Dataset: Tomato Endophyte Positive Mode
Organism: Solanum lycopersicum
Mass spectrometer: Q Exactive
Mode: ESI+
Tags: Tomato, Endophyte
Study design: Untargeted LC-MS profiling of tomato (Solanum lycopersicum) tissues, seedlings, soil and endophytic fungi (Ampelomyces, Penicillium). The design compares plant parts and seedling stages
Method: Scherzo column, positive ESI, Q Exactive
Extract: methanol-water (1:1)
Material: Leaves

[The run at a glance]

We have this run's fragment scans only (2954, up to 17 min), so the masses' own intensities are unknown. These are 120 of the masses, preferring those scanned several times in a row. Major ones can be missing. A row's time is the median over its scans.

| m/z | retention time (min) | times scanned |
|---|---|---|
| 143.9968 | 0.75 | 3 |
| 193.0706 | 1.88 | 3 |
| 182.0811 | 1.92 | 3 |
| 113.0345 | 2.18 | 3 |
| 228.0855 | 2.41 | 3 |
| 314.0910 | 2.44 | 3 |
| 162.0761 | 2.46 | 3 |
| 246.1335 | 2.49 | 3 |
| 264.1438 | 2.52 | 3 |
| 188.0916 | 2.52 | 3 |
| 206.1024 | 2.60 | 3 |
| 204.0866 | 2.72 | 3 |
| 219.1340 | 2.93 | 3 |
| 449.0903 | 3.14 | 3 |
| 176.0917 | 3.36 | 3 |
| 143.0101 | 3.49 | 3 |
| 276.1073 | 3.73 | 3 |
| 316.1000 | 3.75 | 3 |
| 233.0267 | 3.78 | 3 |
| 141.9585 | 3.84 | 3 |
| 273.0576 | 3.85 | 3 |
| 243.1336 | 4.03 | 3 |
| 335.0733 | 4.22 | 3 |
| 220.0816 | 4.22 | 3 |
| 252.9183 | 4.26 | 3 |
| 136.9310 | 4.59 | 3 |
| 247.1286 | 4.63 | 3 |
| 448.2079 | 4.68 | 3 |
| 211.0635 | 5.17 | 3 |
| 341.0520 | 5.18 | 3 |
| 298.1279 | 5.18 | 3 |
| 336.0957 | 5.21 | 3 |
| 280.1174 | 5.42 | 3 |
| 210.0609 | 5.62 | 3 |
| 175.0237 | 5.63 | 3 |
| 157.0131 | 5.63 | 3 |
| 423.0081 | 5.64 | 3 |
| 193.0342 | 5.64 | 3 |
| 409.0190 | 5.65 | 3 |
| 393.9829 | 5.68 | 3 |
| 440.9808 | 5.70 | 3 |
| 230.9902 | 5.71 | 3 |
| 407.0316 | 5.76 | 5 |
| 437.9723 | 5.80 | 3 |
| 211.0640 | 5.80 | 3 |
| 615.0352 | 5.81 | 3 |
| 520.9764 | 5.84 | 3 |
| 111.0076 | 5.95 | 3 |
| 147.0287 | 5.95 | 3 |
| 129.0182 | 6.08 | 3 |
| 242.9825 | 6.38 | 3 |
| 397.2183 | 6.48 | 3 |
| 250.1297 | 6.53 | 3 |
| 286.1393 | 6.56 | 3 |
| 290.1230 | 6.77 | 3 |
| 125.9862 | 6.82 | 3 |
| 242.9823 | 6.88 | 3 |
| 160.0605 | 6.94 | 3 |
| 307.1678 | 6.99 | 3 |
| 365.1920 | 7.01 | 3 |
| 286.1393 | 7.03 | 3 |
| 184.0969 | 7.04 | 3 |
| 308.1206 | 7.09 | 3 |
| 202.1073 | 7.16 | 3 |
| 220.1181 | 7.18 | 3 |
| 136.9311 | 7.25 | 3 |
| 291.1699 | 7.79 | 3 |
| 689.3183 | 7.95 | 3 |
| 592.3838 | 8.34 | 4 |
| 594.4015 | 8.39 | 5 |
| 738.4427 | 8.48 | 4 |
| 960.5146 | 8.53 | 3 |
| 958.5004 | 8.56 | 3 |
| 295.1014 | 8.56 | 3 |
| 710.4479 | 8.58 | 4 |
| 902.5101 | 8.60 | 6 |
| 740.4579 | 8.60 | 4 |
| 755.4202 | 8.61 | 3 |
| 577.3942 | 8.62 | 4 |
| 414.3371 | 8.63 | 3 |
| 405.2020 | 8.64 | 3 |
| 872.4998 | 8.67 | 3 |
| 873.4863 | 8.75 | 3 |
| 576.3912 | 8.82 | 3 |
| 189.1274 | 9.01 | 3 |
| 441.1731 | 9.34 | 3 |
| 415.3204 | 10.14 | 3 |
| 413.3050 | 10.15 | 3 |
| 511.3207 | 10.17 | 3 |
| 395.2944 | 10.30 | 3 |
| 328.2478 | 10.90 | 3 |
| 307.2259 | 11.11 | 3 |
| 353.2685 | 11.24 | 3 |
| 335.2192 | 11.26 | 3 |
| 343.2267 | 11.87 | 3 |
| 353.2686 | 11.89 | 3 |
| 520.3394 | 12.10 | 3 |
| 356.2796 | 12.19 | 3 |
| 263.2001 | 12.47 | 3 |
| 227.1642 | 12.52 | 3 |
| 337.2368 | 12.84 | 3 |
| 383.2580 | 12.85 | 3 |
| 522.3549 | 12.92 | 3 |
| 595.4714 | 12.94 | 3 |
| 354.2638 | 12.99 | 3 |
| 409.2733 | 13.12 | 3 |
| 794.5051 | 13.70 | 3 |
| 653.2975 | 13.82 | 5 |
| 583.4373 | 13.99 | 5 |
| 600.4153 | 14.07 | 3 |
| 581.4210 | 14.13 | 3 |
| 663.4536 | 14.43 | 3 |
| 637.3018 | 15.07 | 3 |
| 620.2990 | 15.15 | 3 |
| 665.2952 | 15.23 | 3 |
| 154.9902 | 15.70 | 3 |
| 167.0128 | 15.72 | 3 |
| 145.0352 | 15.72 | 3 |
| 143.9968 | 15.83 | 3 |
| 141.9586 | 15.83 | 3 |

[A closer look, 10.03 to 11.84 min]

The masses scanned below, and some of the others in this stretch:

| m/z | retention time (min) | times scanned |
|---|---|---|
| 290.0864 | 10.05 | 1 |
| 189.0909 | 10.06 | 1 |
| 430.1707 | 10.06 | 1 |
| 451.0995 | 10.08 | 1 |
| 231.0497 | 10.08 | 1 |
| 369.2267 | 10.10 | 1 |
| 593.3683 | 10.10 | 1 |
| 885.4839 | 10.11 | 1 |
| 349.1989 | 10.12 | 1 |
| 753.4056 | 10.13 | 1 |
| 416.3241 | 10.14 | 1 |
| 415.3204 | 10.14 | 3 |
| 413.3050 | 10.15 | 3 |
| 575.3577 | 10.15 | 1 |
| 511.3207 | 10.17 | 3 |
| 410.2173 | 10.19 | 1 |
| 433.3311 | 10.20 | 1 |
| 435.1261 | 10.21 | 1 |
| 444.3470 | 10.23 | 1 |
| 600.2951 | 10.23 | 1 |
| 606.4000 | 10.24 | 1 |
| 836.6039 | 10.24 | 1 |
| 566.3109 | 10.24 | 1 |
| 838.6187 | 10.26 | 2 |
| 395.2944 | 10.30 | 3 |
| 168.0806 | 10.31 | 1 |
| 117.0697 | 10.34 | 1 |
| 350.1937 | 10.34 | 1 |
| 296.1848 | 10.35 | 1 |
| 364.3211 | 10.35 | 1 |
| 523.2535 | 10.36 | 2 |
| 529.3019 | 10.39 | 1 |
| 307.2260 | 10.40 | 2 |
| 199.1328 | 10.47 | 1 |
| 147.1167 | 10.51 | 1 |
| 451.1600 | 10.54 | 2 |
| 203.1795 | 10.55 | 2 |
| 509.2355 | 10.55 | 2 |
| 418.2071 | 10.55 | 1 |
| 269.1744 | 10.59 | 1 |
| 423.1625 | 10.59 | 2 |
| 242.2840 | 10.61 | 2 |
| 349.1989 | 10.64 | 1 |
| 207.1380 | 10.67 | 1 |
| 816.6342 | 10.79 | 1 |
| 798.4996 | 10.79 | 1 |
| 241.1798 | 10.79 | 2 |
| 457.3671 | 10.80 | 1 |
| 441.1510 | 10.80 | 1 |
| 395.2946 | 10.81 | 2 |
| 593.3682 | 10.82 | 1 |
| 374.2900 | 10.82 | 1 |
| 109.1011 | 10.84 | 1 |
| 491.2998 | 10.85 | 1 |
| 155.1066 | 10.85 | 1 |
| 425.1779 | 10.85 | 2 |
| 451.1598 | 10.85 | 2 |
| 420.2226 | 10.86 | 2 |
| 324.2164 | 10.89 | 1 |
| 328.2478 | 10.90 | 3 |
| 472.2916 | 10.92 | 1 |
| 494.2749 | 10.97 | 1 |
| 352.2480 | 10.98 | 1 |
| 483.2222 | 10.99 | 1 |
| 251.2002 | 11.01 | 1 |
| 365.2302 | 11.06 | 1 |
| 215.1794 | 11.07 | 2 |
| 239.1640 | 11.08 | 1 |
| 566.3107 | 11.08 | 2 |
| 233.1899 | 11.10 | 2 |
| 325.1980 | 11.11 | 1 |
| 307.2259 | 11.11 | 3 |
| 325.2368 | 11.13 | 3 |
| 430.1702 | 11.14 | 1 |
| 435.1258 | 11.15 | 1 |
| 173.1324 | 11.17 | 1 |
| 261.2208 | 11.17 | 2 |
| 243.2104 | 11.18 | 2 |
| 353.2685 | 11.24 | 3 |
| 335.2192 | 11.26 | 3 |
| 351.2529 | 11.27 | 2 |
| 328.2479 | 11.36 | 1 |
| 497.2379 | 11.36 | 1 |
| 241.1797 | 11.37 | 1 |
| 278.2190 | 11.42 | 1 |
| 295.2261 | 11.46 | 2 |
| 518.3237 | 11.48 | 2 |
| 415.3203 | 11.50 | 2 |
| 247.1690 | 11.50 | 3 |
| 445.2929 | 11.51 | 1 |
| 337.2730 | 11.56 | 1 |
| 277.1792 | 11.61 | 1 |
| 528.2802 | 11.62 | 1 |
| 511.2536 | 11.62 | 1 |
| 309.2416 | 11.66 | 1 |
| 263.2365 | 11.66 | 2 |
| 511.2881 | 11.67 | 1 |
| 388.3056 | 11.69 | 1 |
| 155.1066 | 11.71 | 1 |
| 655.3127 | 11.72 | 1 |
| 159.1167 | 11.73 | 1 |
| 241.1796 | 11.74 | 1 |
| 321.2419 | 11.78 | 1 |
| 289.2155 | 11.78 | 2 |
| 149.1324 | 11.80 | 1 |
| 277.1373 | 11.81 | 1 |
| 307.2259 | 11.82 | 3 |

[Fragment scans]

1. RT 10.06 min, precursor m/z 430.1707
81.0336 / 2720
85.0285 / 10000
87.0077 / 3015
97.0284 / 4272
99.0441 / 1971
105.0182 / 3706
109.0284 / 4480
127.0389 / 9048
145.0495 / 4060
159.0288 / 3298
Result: [M+NH4]+ of C19H24O10; a weak lead is C=CCc1ccc(OC2OC(COC(=O)CC(=O)O)C(O)C(O)C2O)c(OC)c1 or something close to it. Estimated probability 0.50.
Annotated peaks: 159.0288 = C6H7O5+; 145.0495 = C6H9O4+; 127.0389 = C6H7O3+; 109.0284 = C6H5O2+; 105.0182 = C3H5O4+; 99.0441 = C5H7O2+; 97.0284 = C5H5O2+; 87.0077 = C3H3O3+; 85.0285 = C4H5O2+; 81.0336 = C5H5O+
Ranked candidates for C19H24O10 [M+NH4]+: C=CCc1ccc(OC2OC(COC(=O)CC(=O)O)C(O)C(O)C2O)c(OC)c1: 26%; something else: 74%

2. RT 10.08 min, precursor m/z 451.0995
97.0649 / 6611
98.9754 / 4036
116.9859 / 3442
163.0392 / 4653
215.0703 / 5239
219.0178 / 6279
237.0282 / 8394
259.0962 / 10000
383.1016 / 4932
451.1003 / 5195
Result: Appears at about the same time as scan 1, and together they fit one molecule, C19H24O10, as [M+NH4]+ there and [M+K]+ here. That would make the ion C19H24KO10+.

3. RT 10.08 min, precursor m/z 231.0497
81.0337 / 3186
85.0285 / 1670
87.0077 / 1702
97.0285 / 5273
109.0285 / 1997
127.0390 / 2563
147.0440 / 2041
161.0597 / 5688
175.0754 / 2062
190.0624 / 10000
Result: Best ion formula, uncertain: C9H11O7+.

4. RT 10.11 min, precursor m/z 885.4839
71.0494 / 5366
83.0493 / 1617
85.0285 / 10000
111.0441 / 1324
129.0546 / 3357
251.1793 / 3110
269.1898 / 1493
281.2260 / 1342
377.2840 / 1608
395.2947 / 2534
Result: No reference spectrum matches. No confident formula. Fragments with one fitting formula: 129.0546 C6H9O3+, 111.0441 C6H7O2+, 85.0285 C4H5O2+, 83.0493 C5H7O+, 71.0494 C4H7O+.

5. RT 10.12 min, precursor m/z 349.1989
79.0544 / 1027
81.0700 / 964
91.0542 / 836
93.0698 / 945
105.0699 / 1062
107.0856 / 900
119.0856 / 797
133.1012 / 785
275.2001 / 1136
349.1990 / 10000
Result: Likely formula C18H30O5 ([M+Na]+, ion C18H30NaO5+). Estimated probability 0.80.
Annotated peaks: 349.1990 = C18H30NaO5+ precursor; 275.2001 = C18H27O2+; 133.1012 = C10H13+; 119.0856 = C9H11+; 107.0856 = C8H11+; 105.0699 = C8H9+; 93.0698 = C7H9+; 91.0542 = C7H7+; 81.0700 = C6H9+; 79.0544 = C6H7+

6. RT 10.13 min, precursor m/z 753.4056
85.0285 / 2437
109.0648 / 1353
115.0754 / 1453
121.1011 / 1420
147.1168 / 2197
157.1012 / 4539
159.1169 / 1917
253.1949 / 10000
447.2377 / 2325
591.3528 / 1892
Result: Likely formula C39H60O14 ([M+H]+, ion C39H61O14+). Estimated probability 0.86. Likely class: Steroids and steroid derivatives.
Annotated peaks: 591.3528 = C33H51O9+; 447.2377 = C25H35O7+; 253.1949 = C19H25+; 159.1169 = C12H15+; 157.1012 = C12H13+; 147.1168 = C11H15+; 121.1011 = C9H13+; 115.0754 = C6H11O2+; 109.0648 = C7H9O+; 85.0285 = C4H5O2+

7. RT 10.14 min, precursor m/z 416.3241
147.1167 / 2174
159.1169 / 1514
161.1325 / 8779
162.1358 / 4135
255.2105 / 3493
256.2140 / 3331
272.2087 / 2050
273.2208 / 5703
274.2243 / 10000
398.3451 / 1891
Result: Likely formula C27H42O3 ([M+H]+, ion C27H43O3+). The selected precursor is its M+1 isotope peak. Estimated probability 0.80.

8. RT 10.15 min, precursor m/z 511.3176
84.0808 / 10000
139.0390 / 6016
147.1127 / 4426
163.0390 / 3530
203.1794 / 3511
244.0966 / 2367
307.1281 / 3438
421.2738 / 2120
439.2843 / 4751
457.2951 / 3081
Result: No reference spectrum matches. Formula candidates: C30H43N2O5+ 0.12. Fragments with one fitting formula: 147.1127 C6H15N2O2+, 139.0390 C7H7O3+, 84.0808 C5H10N+. Often a marker: 84.0808 (lysine or pipecolate immonium); isomers are possible.

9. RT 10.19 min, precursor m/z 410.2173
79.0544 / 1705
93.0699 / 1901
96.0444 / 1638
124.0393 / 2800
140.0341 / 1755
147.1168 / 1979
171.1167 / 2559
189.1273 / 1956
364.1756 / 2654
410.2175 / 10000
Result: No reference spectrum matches. Formula candidates: C21H32NO7+ 0.86. Under C21H32NO7+: assigned product ions: 364.1756 C19H26NO6+, 189.1273 C13H17O+, 171.1167 C13H15+, 147.1168 C11H15+, 93.0699 C7H9+, 79.0544 C6H7+. Precursor loses C2H6O to 364.1756.

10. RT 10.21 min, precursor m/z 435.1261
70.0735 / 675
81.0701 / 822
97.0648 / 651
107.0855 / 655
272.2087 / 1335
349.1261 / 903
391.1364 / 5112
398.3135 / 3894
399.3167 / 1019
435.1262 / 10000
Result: Likely formula C21H29Cl3O3 ([M+H]+, ion C21H30Cl3O3+). Estimated probability 0.80.
Annotated peaks: 435.1262 = C21H30Cl3O3+ precursor; 391.1364 = C20H30Cl3O+ (loss of CO2); 349.1261 = C18H28Cl3+ (loss of C3H2O3); 107.0855 = C8H11+; 97.0648 = C6H9O+; 81.0701 = C6H9+
Ranked candidates for C21H29Cl3O3 [M+H]+: Cloxotestosterone, CC12CCC(=O)C=C1CCC1C2CCC2(C)C(OC(O)C(Cl)(Cl)Cl)CCC12: 46%; CCC12CCC3C4CCC(=O)C=C4CCC3C1CCC2OC(O)C(Cl)(Cl)Cl: 4%; something else: 50%

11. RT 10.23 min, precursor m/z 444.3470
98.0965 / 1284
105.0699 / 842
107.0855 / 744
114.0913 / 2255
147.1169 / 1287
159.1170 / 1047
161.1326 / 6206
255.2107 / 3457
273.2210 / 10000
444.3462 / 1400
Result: [M+H]+ of C28H45NO3; a weak lead is CC1CCC2(OC3CC4C5CCC6CC(O)CCC6(C)C5CCC4(C)C3C2C)N(C=O)C1 or something close to it. Estimated probability 0.51.
Annotated peaks: 444.3462 = C28H46NO3+ precursor; 273.2210 = C19H29O+; 255.2107 = C19H27+; 161.1326 = C12H17+; 159.1170 = C12H15+; 147.1169 = C11H15+; 114.0913 = C6H12NO+; 107.0855 = C8H11+; 105.0699 = C8H9+; 98.0965 = C6H12N+
Ranked candidates for C28H45NO3 [M+H]+: CC1CCC2(OC3CC4C5CCC6CC(O)CCC6(C)C5CCC4(C)C3C2C)N(C=O)C1: 30%; CC1CCC2(NC1)OC1CC3C4CCC5CC(OC=O)CCC5(C)C4CCC3(C)C1C2C (in silico): 5%; something else: 65%

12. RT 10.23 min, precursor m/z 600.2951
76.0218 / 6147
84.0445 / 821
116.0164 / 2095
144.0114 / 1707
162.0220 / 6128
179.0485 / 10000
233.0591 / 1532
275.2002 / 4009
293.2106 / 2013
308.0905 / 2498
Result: Best ion formula, uncertain: C28H46N3O9S+. Estimated probability 0.86. Likely class: Carboxylic acids and derivatives.
Annotated peaks: 293.2106 = C18H29O3+; 275.2002 = C18H27O2+; 162.0220 = C5H8NO3S+; 144.0114 = C5H6NO2S+; 116.0164 = C4H6NOS+; 84.0445 = C4H6NO+; 76.0218 = C2H6NS+

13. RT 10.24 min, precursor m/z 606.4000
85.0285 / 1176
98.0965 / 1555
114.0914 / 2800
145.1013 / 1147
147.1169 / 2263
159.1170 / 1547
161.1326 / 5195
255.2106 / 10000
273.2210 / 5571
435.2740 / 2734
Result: Likely formula C34H55NO8 ([M+H]+, ion C34H56NO8+). Estimated probability 0.83.
Annotated peaks: 435.2740 = C25H39O6+; 273.2210 = C19H29O+; 255.2106 = C19H27+; 161.1326 = C12H17+; 159.1170 = C12H15+; 147.1169 = C11H15+; 145.1013 = C11H13+; 114.0914 = C6H12NO+; 98.0965 = C6H12N+; 85.0285 = C4H5O2+
Ranked candidates for C34H55NO8 [M+H]+: CC1CCC2(OC3CC4C5CCC6CC(OC7OC(CO)C(O)C(O)C7O)CCC6(C)C5CCC4(C)C3C2C)N(C=O)C1 (in silico): 12%; CC(CCC1(C#N)OC2CC3C4CCC5CC(O)CCC5(C)C4CCC3(C)C2C1C)COC1OC(CO)C(O)C(O)C1O: 9%; CC1CCC2(OC3CC4C5CCC6CC(O)CCC6(C)C5CCC4(C)C3C2C)C(=NC2OC(CO)C(O)C(O)C2O)OC1: 4%; something else: 75%

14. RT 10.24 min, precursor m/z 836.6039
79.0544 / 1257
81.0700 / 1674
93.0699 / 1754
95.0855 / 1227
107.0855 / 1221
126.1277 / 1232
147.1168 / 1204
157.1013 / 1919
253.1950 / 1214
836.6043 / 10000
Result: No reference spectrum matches. No confident formula. Fragments with one fitting formula: 157.1013 C12H13+, 147.1168 C11H15+, 126.1277 C8H16N+, 107.0855 C8H11+, 95.0855 C7H11+, 93.0699 C7H9+, 81.0700 C6H9+, 79.0544 C6H7+.

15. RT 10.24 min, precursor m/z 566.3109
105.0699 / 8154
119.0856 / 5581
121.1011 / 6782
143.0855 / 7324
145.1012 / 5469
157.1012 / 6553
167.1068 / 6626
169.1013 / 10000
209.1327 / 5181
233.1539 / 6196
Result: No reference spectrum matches. Formula candidates: C33H44NO7+ 0.79. Under C33H44NO7+: assigned ions: 233.1539 C15H21O2+, 209.1327 C16H17+, 169.1013 C13H13+, 167.1068 C10H15O2+, 157.1012 C12H13+, 145.1012 C11H13+, 143.0855 C11H11+, 121.1011 C9H13+, 119.0856 C9H11+, 105.0699 C8H9+.

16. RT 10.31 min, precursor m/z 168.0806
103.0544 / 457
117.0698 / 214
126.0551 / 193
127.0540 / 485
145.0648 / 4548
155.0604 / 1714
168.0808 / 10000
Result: Best ion formula, uncertain: C12H10N+. Another ion of the same compound would help confirm this.

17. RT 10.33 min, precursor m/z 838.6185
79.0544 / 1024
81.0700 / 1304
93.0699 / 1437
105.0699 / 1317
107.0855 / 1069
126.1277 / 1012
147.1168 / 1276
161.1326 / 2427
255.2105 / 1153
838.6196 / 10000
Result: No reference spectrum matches. No confident formula. Fragments with one fitting formula: 161.1326 C12H17+, 147.1168 C11H15+, 126.1277 C8H16N+, 107.0855 C8H11+, 105.0699 C8H9+, 93.0699 C7H9+, 81.0700 C6H9+, 79.0544 C6H7+.

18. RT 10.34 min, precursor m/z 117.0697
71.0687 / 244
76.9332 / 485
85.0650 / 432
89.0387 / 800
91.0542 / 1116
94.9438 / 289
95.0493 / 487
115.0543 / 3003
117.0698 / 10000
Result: The ion is C9H9+.

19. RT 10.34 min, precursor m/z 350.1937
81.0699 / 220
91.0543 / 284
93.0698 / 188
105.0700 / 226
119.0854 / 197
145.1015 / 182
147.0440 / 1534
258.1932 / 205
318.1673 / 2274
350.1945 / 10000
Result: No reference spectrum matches. No confident formula. Precursor loses CH4O to 318.1673. Fragments with one fitting formula: 145.1015 C11H13+, 119.0854 C9H11+, 105.0700 C8H9+, 93.0698 C7H9+, 91.0543 C7H7+, 81.0699 C6H9+.

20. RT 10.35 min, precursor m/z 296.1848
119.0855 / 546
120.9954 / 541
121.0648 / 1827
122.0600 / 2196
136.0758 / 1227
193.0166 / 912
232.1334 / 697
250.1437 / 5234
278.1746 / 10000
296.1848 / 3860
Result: Best ion formula, uncertain: C16H26NO4+. This spectrum alone may not be enough to confirm it. Estimated probability 0.60.
Annotated peaks: 296.1848 = C16H26NO4+ precursor; 278.1746 = C16H24NO3+ (loss of H2O); 250.1437 = C14H20NO3+ (loss of C2H6O); 232.1334 = C14H18NO2+; 121.0648 = C8H9O+; 119.0855 = C9H11+

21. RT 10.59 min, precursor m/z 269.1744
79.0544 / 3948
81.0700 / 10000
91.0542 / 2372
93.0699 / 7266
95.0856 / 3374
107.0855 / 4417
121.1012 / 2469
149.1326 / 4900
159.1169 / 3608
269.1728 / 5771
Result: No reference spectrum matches. Formula candidates: C15H25O4+ 0.84. Under C15H25O4+: peaks explained: 159.1169 C12H15+, 149.1326 C11H17+, 121.1012 C9H13+, 107.0855 C8H11+, 95.0856 C7H11+, 93.0699 C7H9+, 91.0542 C7H7+, 81.0700 C6H9+, 79.0544 C6H7+.

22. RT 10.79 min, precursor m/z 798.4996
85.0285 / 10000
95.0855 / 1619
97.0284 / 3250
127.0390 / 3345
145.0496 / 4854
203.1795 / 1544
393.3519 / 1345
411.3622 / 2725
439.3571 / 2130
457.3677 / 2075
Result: Likely formula C42H68O13 ([M+NH4]+, ion C42H72NO13+). Estimated probability 0.99. Likely class: Prenol lipids.
Annotated peaks: 457.3677 = C30H49O3+; 439.3571 = C30H47O2+; 411.3622 = C29H47O+; 393.3519 = C29H45+; 203.1795 = C15H23+; 145.0496 = C6H9O4+; 127.0390 = C6H7O3+; 97.0284 = C5H5O2+; 95.0855 = C7H11+; 85.0285 = C4H5O2+
Ranked candidates for C42H68O13 [M+NH4]+: CC1(C)CCC2(C(=O)O)CCC3(C)C(=CCC4C5(C)CCC(OC6OC(CO)C(OC7OC(CO)C(O)C(O)C7O)C(O)C6O)C(C)(C)C5CCC43C)C2C1: 5%; Acutoside a, CC1(C)CCC2(C(=O)O)CCC3(C)C(=CCC4C5(C)CCC(OC6OC(CO)C(O)C(O)C6OC6OC(CO)C(O)C(O)C6O)C(C)(C)C5CCC43C)C2C1: 5%; CC1(C)CCC2(C(=O)OC3OC(COC4OC(CO)C(O)C(O)C4O)C(O)C(O)C3O)CCC3(C)C(=CCC4C5(C)CCC(O)C(C)(C)C5CCC43C)C2C1: 5%; CC1(C)CCC2(C(=O)O)CCC3(C)C(=CCC4C5(C)CCC(OC6OC(COC7OC(CO)C(O)C(O)C7O)C(O)C(O)C6O)C(C)(C)C5CCC43C)C2C1: 3%; something else: 82%

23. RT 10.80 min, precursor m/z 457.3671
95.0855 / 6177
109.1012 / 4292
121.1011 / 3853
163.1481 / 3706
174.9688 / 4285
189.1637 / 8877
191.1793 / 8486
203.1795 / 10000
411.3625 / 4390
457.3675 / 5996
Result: The ion is C30H49O3+. Estimated probability 1.00.
Annotated peaks: 457.3675 = C30H49O3+ precursor; 411.3625 = C29H47O+ (loss of CH2O2); 203.1795 = C15H23+; 191.1793 = C14H23+; 189.1637 = C14H21+; 163.1481 = C12H19+; 121.1011 = C9H13+; 109.1012 = C8H13+; 95.0855 = C7H11+

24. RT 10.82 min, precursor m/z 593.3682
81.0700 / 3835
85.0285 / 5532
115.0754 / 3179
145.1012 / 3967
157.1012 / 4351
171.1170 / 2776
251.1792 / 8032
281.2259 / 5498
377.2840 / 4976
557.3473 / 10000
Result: The ion is C33H53O9+. Estimated probability 1.00. Likely class: Steroids and steroid derivatives.
Annotated peaks: 557.3473 = C33H49O7+ (loss of 2 H2O); 281.2259 = C21H29+; 251.1792 = C19H23+; 171.1170 = C13H15+; 157.1012 = C12H13+; 145.1012 = C11H13+; 115.0754 = C6H11O2+; 85.0285 = C4H5O2+; 81.0700 = C6H9+

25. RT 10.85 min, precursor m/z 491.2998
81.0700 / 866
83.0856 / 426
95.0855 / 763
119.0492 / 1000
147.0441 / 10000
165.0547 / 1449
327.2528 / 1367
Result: The ion is C28H43O7+. Estimated probability 0.98.
Annotated peaks: 327.2528 = C19H35O4+; 165.0547 = C9H9O3+; 147.0441 = C9H7O2+; 119.0492 = C8H7O+; 95.0855 = C7H11+; 83.0856 = C6H11+; 81.0700 = C6H9+

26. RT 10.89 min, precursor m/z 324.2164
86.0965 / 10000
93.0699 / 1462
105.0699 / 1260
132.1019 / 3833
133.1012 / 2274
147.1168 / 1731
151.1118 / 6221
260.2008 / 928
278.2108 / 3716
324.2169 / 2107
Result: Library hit: JA-L-Ile; C18H29NO4; [M+H]+; CCC=CCC1C(=O)CCC1CC(=O)NC(C(=O)O)C(C)CC. Stereochemistry is not determined.
Annotated peaks: 324.2169 = C18H30NO4+ precursor; 278.2108 = C17H28NO2+ (loss of CH2O2); 260.2008 = C17H26NO+ (loss of CH2O2 + H2O); 151.1118 = C10H15O+; 147.1168 = C11H15+; 133.1012 = C10H13+; 132.1019 = C6H14NO2+; 105.0699 = C8H9+; 93.0699 = C7H9+; 86.0965 = C5H12N+

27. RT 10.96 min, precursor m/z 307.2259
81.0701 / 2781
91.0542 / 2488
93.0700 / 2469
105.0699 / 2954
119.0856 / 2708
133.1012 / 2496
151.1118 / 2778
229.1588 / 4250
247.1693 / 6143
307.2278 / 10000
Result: Best ion formula, uncertain: C19H31O3+. Estimated probability 0.74.
Annotated peaks: 307.2278 = C19H31O3+ precursor; 247.1693 = C16H23O2+ (loss of C3H8O); 229.1588 = C16H21O+; 151.1118 = C10H15O+; 133.1012 = C10H13+; 119.0856 = C9H11+; 105.0699 = C8H9+; 93.0700 = C7H9+; 91.0542 = C7H7+; 81.0701 = C6H9+

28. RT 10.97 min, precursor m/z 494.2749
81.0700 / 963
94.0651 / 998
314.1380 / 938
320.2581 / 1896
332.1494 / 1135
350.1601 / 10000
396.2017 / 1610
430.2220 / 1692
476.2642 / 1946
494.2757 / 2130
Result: Best ion formula, uncertain: C26H40NO8+. Estimated probability 0.79.
Annotated peaks: 494.2757 = C26H40NO8+ precursor; 476.2642 = C26H38NO7+ (loss of H2O); 430.2220 = C24H32NO6+; 396.2017 = C20H30NO7+ (loss of C6H10O); 350.1601 = C18H24NO6+; 332.1494 = C18H22NO5+; 320.2581 = C20H34NO2+; 94.0651 = C6H8N+; 81.0700 = C6H9+

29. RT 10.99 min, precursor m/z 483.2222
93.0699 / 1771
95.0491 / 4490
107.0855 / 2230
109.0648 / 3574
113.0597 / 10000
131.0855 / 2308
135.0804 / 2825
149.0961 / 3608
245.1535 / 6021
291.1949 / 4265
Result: The ion is C24H35O10+. Estimated probability 0.98.
Annotated peaks: 291.1949 = C18H27O3+; 245.1535 = C16H21O2+; 149.0961 = C10H13O+; 135.0804 = C9H11O+; 131.0855 = C10H11+; 113.0597 = C6H9O2+; 109.0648 = C7H9O+; 107.0855 = C8H11+; 95.0491 = C6H7O+; 93.0699 = C7H9+

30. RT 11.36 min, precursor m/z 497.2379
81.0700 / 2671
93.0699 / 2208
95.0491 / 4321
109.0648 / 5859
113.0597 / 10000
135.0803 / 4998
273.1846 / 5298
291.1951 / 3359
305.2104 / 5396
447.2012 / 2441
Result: The ion is C25H37O10+. Estimated probability 0.99.
Annotated peaks: 447.2012 = C24H31O8+; 305.2104 = C19H29O3+; 291.1951 = C18H27O3+; 273.1846 = C18H25O2+; 135.0803 = C9H11O+; 113.0597 = C6H9O2+; 109.0648 = C7H9O+; 95.0491 = C6H7O+; 93.0699 = C7H9+; 81.0700 = C6H9+

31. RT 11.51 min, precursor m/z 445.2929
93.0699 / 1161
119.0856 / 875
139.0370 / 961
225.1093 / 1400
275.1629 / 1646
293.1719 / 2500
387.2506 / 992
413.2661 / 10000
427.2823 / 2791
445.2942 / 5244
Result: Likely formula C25H42O5 ([M+Na]+, ion C25H42NaO5+). Estimated probability 0.92.
Annotated peaks: 445.2942 = C25H42NaO5+ precursor; 427.2823 = C25H40NaO4+ (loss of H2O); 413.2661 = C24H38NaO4+ (loss of CH4O); 387.2506 = C22H36NaO4+ (loss of C3H6O); 293.1719 = C15H26NaO4+; 225.1093 = C10H18NaO4+; 139.0370 = C5H8NaO3+; 119.0856 = C9H11+; 93.0699 = C7H9+
Ranked candidates for C25H42O5 [M+Na]+: 18-Deoxyherboxidiene, CCC(OC)C(C)C1OC1(C)CC(C)C=CC=C(C)C1OC(CC(=O)O)CCC1C: 12%; COC(C(C)O)C(C)C1OC1(C)CC(C)C=CC=C(C)C1OC(CC=O)CCC1C (in silico): 5%; Tasnemoxide C, C=C(CCCC1(C)CCC(C(C)C(=O)OC)OO1)CCC1(O)C(=C)CCCC1(C)C: 3%; something else: 80%

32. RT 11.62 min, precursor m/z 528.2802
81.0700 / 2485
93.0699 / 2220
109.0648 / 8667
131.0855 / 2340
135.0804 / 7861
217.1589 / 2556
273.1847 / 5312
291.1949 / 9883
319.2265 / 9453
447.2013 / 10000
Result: Likely formula C26H38O10 ([M+NH4]+, ion C26H42NO10+). Estimated probability 0.99.
Annotated peaks: 447.2013 = C24H31O8+; 319.2265 = C20H31O3+; 291.1949 = C18H27O3+; 273.1847 = C18H25O2+; 217.1589 = C15H21O+; 135.0804 = C9H11O+; 131.0855 = C10H11+; 109.0648 = C7H9O+; 93.0699 = C7H9+; 81.0700 = C6H9+

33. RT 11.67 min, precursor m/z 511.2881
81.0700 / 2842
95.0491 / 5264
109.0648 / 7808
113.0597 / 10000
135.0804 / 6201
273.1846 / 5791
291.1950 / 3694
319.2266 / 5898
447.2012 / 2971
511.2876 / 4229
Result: Best ion formula, uncertain: C27H43O9+. This scan alone may not settle the call. Estimated probability 0.59.
Annotated peaks: 511.2876 = C27H43O9+ precursor; 319.2266 = C20H31O3+; 291.1950 = C18H27O3+; 273.1846 = C18H25O2+; 135.0804 = C9H11O+; 113.0597 = C6H9O2+; 109.0648 = C7H9O+; 95.0491 = C6H7O+; 81.0700 = C6H9+

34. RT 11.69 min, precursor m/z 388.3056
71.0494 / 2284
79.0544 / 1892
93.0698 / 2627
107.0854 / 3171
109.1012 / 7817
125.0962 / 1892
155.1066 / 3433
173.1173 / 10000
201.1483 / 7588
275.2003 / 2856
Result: Likely formula C21H38O5 ([M+NH4]+, ion C21H42NO5+). Estimated probability 0.81.
Annotated peaks: 275.2003 = C18H27O2+; 201.1483 = C11H21O3+; 173.1173 = C9H17O3+; 155.1066 = C9H15O2+; 125.0962 = C8H13O+; 109.1012 = C8H13+; 107.0854 = C8H11+; 93.0698 = C7H9+; 79.0544 = C6H7+; 71.0494 = C4H7O+

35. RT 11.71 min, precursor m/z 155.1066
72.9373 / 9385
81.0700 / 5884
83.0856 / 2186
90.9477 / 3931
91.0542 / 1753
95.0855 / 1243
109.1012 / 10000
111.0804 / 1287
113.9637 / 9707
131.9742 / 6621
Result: Likely formula C9H14O2 ([M+H]+, ion C9H15O2+). Much of the strong signal is not assigned to this ion.

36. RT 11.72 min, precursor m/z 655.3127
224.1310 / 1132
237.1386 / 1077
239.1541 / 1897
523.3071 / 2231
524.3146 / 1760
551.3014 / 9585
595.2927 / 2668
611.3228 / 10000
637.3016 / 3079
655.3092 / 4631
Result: [M+H]+ of C37H42N4O7; best candidate, uncertain: C=Cc1c(C)c2[nH]c1=CC1=NC(=CC3=NC4C(=C5N=C(C=2)C(C)C5CCC(=O)OCC)C(O)(C(=O)OC)OC(=O)C4C3C)C(CC)=C1C. Estimated probability 0.54. Likely class: Tetrapyrroles and derivatives.
Annotated peaks: 655.3092 = C37H43N4O7+ precursor; 637.3016 = C37H41N4O6+ (loss of H2O); 611.3228 = C36H43N4O5+ (loss of CO2); 595.2927 = C35H39N4O5+ (loss of C2H4O2); 239.1541 = C16H19N2+; 237.1386 = C16H17N2+; 224.1310 = C15H16N2+•
Ranked candidates for C37H42N4O7 [M+H]+: C=Cc1c(C)c2[nH]c1=CC1=NC(=CC3=NC4C(=C5N=C(C=2)C(C)C5CCC(=O)OCC)C(O)(C(=O)OC)OC(=O)C4C3C)C(CC)=C1C: 54%; C=Cc1c2[nH]c(c1C)C=C1NC(=C(C(=O)C(=O)OC)c3[nH]c(c(C)c3C(=O)OC)C=c3[nH]c(c(C)c3CC)=C2)C(CCC(=O)OC)C1C: 5%; something else: 41%

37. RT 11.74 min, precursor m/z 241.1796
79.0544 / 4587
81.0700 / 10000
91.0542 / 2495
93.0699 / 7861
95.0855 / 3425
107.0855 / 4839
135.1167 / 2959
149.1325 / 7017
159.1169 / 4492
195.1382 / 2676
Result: A weak lead: FA 12:2;O ethyl ester, C14H24O3, [M+H]+. Estimated probability 0.58.
Annotated peaks: 195.1382 = C12H19O2+ (loss of C2H6O); 159.1169 = C12H15+; 149.1325 = C11H17+ (loss of C3H8O3); 135.1167 = C10H15+; 107.0855 = C8H11+; 95.0855 = C7H11+; 93.0699 = C7H9+; 91.0542 = C7H7+; 81.0700 = C6H9+; 79.0544 = C6H7+

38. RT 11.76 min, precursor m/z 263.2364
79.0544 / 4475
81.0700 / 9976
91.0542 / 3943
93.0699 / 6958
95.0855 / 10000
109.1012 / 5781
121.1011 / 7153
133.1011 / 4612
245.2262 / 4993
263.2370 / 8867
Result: The ion is C18H31O+. Estimated probability 1.00.
Annotated peaks: 263.2370 = C18H31O+ precursor; 245.2262 = C18H29+ (loss of H2O); 133.1011 = C10H13+; 121.1011 = C9H13+; 109.1012 = C8H13+; 95.0855 = C7H11+; 93.0699 = C7H9+; 91.0542 = C7H7+; 81.0700 = C6H9+; 79.0544 = C6H7+

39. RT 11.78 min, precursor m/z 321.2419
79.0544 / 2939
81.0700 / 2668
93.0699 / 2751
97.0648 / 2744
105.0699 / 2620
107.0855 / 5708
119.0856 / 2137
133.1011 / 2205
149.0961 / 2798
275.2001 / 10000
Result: A weak lead: FA 18:4;O ethyl ester, C20H32O3, [M+H]+. Estimated probability 0.69.
Annotated peaks: 275.2001 = C18H27O2+ (loss of C2H6O); 149.0961 = C10H13O+; 133.1011 = C10H13+; 119.0856 = C9H11+; 107.0855 = C8H11+; 105.0699 = C8H9+; 97.0648 = C6H9O+; 93.0699 = C7H9+; 81.0700 = C6H9+; 79.0544 = C6H7+

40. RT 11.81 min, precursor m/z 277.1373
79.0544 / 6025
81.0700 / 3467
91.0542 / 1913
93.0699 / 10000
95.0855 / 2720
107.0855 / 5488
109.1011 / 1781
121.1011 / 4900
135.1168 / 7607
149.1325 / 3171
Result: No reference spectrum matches. Formula candidates: C15H21N2OS+ 0.22. Fragments with one fitting formula: 149.1325 C11H17+, 135.1168 C10H15+, 121.1011 C9H13+, 109.1011 C8H13+, 107.0855 C8H11+, 95.0855 C7H11+, 93.0699 C7H9+, 91.0542 C7H7+, 81.0700 C6H9+, 79.0544 C6H7+. Often a marker: 91.0542 (benzyl or tropylium); isomers are possible.

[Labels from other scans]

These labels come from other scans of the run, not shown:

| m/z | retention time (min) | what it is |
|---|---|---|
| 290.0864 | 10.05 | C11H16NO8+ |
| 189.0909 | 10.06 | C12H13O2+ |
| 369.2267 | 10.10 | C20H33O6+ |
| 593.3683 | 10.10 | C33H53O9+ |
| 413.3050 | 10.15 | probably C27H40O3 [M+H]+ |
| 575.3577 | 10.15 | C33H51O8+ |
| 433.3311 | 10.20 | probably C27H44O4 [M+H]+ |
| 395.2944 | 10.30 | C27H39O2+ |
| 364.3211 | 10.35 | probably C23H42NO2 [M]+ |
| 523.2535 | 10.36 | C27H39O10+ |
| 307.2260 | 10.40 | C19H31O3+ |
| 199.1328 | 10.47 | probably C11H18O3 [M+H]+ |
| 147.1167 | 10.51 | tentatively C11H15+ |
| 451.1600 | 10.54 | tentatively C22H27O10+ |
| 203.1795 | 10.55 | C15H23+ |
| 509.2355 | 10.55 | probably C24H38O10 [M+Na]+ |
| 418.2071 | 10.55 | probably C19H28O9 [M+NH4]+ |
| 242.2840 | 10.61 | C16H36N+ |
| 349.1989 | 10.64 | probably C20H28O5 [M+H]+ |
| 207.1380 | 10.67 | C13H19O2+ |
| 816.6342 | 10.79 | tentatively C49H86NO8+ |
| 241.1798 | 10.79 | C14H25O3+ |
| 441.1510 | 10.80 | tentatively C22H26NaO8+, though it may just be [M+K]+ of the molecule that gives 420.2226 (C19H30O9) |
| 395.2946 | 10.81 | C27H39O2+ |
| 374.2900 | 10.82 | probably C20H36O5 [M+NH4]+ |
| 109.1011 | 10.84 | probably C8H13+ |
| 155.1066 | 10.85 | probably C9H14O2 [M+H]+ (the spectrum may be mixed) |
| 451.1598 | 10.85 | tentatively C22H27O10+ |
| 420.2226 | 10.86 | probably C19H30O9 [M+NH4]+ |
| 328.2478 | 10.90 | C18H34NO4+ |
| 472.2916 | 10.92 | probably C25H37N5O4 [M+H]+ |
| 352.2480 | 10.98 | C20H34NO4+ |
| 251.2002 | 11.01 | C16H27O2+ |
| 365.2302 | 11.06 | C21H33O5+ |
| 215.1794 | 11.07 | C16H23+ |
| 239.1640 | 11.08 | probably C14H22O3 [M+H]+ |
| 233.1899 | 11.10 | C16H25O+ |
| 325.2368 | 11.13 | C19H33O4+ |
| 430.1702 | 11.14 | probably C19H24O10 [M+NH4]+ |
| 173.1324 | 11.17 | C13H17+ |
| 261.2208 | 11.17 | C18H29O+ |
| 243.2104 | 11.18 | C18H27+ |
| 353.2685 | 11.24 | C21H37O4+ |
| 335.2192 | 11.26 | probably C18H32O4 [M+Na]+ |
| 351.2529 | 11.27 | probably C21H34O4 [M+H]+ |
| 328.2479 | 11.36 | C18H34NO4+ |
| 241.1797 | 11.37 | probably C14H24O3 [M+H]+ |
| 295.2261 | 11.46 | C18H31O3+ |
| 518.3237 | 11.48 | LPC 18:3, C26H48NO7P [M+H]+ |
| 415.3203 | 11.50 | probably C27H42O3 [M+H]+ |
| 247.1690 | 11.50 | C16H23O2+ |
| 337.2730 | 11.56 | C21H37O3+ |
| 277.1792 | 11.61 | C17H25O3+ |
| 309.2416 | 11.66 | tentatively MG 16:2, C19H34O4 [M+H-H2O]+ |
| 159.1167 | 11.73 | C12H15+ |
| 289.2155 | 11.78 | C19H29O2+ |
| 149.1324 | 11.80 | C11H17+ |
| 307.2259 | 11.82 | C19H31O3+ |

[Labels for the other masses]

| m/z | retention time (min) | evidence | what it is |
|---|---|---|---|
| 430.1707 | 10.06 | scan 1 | tentatively C=CCc1ccc(OC2OC(COC(=O)CC(=O)O)C(O)C(O)C2O)c(OC)c1 or an isomer, C19H24O10 [M+NH4]+ |
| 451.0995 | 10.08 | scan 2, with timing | probably [M+K]+ of the molecule that gives 430.1707 (C19H24O10) |
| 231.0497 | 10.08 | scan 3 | tentatively C9H11O7+ |
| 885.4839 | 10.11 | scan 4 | not assigned |
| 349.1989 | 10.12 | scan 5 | probably C18H30O5 [M+Na]+ |
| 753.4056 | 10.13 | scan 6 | probably C39H60O14 [M+H]+ |
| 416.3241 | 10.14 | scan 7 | perhaps an isotope peak of C27H43O3+ |
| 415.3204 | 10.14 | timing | probably [M+H-H2O]+ of the molecule that gives 433.3311 (C27H44O4) |
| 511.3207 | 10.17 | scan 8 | not assigned |
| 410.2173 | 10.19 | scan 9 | not assigned |
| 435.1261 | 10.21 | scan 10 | probably C21H29Cl3O3 [M+H]+ |
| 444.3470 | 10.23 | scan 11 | tentatively CC1CCC2(OC3CC4C5CCC6CC(O)CCC6(C)C5CCC4(C)C3C2C)N(C=O)C1 or an isomer, C28H45NO3 [M+H]+ |
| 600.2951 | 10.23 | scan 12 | tentatively C28H46N3O9S+ |
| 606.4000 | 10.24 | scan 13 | probably C34H55NO8 [M+H]+ |
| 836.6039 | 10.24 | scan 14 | not assigned |
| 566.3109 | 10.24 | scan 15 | not assigned |
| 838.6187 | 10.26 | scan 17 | not assigned |
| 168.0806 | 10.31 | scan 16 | tentatively C12H10N+ |
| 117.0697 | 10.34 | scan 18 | probably C9H9+ |
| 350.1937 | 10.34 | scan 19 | not assigned |
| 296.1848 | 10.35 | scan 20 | tentatively C16H26NO4+ |
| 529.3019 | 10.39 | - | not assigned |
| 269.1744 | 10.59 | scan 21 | not assigned |
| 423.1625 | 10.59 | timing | probably [M+Na]+ of the molecule that gives 418.2071 (C19H28O9) |
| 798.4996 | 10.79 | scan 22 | probably C42H68O13 [M+NH4]+ |
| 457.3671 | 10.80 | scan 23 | C30H49O3+ |
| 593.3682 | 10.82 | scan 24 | C33H53O9+ |
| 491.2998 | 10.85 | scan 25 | C28H43O7+ |
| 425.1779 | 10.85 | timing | probably [M+Na]+ of the molecule that gives 420.2226 (C19H30O9) |
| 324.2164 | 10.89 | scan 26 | putatively JA-L-Ile or an isomer, C18H29NO4 [M+H]+ |
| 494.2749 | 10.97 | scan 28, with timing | tentatively C26H40NO8+, though it may just be [M+Na]+ of the molecule that gives 472.2916 (C25H37N5O4) |
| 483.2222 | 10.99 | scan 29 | C24H35O10+ |
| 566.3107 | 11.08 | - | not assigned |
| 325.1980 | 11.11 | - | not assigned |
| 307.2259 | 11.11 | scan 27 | tentatively C19H31O3+ |
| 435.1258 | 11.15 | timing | probably [M+Na]+ of the molecule that gives 430.1702 (C19H24O10) |
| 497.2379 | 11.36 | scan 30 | C25H37O10+ |
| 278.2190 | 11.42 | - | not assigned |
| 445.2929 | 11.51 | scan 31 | probably C25H42O5 [M+Na]+ |
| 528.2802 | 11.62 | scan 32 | probably C26H38O10 [M+NH4]+ |
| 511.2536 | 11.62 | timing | probably [M+H]+ of the molecule that gives 528.2802 (C26H38O10) |
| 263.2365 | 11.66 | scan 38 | C18H31O+ |
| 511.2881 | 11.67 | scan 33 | tentatively C27H43O9+ |
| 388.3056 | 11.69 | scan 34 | probably C21H38O5 [M+NH4]+ |
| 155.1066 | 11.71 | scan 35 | probably C9H14O2 [M+H]+ (the spectrum may be mixed) |
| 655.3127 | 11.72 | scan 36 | tentatively C=Cc1c(C)c2[nH]c1=CC1=NC(=CC3=NC4C(=C5N=C(C=2)C(C)C5CCC(=O)OCC)C(O)(C(=O)OC)OC(=O)C4C3C)C(CC)=C1C, C37H42N4O7 [M+H]+ |
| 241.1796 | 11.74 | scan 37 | tentatively FA 12:2;O ethyl ester, C14H24O3 [M+H]+ |
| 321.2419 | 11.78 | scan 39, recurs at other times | tentatively FA 18:4;O ethyl ester, C20H32O3 [M+H]+ (perhaps background, or a peak's tail) |
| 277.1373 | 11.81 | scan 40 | not assigned |

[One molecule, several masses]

- At 10.06 min, 2 masses probably come from one molecule, tentatively C=CCc1ccc(OC2OC(COC(=O)CC(=O)O)C(O)C(O)C2O)c(OC)c1 or an isomer (C19H24O10): 430.1707 [M+NH4]+ and 451.0995 [M+K]+.
- At 10.20 min, 2 masses probably come from one molecule, C27H44O4: 433.3311 [M+H]+ and 415.3204 [M+H-H2O]+.
- At 10.55 min, 2 masses probably come from one molecule, C19H28O9: 418.2071 [M+NH4]+ and 423.1625 [M+Na]+.
- At 10.86 min, 2 masses probably come from one molecule, C19H30O9: 420.2226 [M+NH4]+ and 425.1779 [M+Na]+.
- At 11.14 min, 2 masses probably come from one molecule, C19H24O10: 430.1702 [M+NH4]+ and 435.1258 [M+Na]+.
- At 11.62 min, 2 masses probably come from one molecule, C26H38O10: 528.2802 [M+NH4]+ and 511.2536 [M+H]+.